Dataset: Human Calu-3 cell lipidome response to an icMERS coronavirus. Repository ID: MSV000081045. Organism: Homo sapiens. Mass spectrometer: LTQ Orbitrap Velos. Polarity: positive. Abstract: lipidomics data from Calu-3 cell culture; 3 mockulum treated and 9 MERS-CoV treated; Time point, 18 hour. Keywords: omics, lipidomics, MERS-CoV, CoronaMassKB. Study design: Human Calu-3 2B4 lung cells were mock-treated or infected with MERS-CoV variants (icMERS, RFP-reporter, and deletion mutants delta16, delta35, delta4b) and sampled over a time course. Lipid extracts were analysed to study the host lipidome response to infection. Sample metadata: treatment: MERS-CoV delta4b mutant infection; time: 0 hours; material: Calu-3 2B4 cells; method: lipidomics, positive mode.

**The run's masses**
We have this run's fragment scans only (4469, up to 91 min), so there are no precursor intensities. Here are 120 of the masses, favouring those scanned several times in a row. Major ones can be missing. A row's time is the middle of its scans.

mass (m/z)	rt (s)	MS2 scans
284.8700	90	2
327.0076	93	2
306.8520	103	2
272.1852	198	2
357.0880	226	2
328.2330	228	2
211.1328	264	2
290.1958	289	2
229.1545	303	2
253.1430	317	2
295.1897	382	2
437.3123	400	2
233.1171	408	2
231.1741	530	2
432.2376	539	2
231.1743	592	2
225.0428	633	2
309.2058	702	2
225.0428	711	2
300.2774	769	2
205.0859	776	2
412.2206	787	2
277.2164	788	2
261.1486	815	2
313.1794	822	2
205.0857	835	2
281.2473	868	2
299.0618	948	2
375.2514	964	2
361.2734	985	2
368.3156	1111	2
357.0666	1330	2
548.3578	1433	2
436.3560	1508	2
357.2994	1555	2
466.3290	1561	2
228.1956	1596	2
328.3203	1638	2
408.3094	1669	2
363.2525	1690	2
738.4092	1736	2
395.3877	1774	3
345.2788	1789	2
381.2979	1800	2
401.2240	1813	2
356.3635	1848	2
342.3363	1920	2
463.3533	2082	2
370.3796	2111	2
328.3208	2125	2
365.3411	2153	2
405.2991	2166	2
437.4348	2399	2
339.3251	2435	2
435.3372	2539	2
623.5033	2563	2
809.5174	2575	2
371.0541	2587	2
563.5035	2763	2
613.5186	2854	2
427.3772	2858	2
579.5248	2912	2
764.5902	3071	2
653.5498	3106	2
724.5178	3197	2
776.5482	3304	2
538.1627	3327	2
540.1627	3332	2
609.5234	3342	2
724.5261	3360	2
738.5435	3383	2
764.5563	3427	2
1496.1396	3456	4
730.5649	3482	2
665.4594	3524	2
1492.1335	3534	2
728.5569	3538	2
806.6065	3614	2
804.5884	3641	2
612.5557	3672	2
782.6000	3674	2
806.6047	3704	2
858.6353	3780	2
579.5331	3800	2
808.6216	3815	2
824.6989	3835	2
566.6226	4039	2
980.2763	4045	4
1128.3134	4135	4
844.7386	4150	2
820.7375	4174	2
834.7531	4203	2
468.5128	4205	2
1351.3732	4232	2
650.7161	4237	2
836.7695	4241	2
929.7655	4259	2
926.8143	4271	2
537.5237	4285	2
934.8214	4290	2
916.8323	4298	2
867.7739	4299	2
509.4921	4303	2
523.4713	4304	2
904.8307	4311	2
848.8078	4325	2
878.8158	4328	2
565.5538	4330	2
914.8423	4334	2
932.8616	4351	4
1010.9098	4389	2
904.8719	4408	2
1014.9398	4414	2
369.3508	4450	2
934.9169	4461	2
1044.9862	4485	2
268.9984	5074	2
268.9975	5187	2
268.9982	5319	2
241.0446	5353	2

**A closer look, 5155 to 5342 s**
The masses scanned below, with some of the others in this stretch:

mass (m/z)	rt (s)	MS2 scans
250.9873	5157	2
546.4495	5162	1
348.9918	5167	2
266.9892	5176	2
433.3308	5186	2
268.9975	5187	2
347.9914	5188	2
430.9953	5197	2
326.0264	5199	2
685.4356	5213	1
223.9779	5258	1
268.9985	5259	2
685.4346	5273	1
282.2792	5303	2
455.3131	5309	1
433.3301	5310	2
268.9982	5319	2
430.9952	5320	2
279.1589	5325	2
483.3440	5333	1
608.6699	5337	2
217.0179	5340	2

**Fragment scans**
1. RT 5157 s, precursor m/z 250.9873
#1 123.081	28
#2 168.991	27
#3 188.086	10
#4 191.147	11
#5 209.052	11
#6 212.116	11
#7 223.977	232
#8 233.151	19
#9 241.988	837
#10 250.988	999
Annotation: Reads as inorganic or metal-containing ion.

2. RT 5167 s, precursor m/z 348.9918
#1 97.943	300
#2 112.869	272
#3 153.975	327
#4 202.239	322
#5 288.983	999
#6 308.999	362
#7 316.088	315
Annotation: Reads as inorganic or metal-containing ion.

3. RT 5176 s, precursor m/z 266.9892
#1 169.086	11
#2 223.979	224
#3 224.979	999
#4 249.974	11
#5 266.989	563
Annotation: Reads as inorganic or metal-containing ion.

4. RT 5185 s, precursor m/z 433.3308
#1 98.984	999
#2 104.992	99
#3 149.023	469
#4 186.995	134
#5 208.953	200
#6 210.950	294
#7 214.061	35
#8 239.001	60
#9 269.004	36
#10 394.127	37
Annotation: Ion formula probably C27H45O4+. A better scan would help confirm this. Some main peaks are unassigned, so the spectrum may be mixed.

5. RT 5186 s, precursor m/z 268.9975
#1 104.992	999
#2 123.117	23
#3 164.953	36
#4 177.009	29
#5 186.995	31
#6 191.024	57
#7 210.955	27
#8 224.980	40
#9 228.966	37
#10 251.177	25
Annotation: Probably not a sample metabolite as such: salt cluster ion, C6H9O6Na4+.

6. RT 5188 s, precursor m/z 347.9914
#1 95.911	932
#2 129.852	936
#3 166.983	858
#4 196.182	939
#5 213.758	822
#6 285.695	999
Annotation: Reads as inorganic or metal-containing ion.

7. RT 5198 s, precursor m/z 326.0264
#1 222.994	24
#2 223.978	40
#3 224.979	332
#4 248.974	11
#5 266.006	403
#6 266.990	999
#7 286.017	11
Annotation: Losses from the precursor: C2H4O2 to 266.006. Candidate ion formulas, none certain: C12H12N3O4S2+ 0.60; C14H7F3NO5+ 0.29. Top candidate: [M+H]+ of C12H11N3O4S2. Under C12H12N3O4S2+: peaks explained: 266.990 C10H7N2O3S2+, 266.006 C10H8N3O2S2+, 224.979 C8H5N2O2S2+. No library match.

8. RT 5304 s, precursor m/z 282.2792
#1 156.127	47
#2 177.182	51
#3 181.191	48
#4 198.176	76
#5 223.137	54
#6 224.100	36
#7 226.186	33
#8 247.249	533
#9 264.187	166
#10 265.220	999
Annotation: Ion formula probably C18H36NO+. Some main peaks are unassigned, so the spectrum may be mixed.

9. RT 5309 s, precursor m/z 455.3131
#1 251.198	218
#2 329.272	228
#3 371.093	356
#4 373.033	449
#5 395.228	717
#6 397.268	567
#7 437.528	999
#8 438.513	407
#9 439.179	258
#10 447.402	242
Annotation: Ion formula probably C27H44NaO4+. Another ion of the same compound would help confirm this.

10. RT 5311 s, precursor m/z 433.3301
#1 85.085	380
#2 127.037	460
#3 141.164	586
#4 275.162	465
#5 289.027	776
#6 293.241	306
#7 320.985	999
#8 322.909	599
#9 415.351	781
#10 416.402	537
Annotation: Ion formula probably C27H45O4+. Some main peaks are unassigned, so the spectrum may be mixed.

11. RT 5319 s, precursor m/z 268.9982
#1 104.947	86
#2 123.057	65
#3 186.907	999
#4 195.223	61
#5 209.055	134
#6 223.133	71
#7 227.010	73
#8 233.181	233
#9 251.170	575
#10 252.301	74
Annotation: Probably not a sample metabolite as such: salt cluster ion, C6H9O6Na4+. A better scan would help confirm this.

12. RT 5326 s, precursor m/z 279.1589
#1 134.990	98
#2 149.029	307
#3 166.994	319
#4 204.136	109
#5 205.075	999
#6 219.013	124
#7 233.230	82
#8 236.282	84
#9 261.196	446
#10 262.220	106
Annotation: Composition C16H23O4+; not identified further. A better scan would help confirm this. Some main peaks are unassigned, so the spectrum may be mixed.

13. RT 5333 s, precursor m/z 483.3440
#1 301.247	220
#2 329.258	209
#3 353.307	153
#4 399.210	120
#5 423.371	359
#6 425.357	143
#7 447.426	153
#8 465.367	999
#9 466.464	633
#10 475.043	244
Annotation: Ion formula probably C29H48NaO4+. Another ion of the same compound would help confirm this.

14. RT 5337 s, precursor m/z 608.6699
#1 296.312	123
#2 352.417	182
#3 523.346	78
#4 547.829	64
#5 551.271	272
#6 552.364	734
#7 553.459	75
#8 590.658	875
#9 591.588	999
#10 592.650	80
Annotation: Ion formula probably C41H86NO+.

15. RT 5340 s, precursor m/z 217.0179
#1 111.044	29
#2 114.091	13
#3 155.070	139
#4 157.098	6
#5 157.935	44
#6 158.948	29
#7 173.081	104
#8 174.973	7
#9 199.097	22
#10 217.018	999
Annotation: By mass alone: 111.044 C6H7O2+. No confident formula. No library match.

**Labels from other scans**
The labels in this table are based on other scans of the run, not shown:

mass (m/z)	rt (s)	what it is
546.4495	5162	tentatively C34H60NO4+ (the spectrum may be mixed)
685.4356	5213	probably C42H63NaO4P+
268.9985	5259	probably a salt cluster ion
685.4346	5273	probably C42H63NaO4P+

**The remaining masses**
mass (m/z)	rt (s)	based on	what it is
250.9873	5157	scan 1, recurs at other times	probably an inorganic or metal-containing ion (perhaps background, or a peak's tail)
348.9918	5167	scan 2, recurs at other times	probably an inorganic or metal-containing ion (perhaps background, or a peak's tail)
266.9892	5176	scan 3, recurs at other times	probably an inorganic or metal-containing ion (perhaps background, or a peak's tail)
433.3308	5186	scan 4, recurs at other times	tentatively C27H45O4+ (the spectrum may be mixed) (perhaps background, or a peak's tail)
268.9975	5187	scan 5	probably a salt cluster ion
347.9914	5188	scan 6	probably an inorganic or metal-containing ion
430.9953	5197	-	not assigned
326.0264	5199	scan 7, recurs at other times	not assigned (perhaps background, or a peak's tail)
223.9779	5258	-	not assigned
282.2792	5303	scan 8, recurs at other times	tentatively C18H36NO+ (the spectrum may be mixed) (perhaps background, or a peak's tail)
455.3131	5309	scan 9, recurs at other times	tentatively C27H44NaO4+ (perhaps background, or a peak's tail)
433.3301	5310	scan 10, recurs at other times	tentatively C27H45O4+ (the spectrum may be mixed) (perhaps background, or a peak's tail)
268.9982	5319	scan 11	probably a salt cluster ion
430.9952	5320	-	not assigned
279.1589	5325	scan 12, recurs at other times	probably C16H23O4+ (the spectrum may be mixed) (perhaps background, or a peak's tail)
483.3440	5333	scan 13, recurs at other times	tentatively C29H48NaO4+ (perhaps background, or a peak's tail)
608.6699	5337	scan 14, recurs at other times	tentatively C41H86NO+ (perhaps background, or a peak's tail)
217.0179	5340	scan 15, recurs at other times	not assigned (perhaps background, or a peak's tail)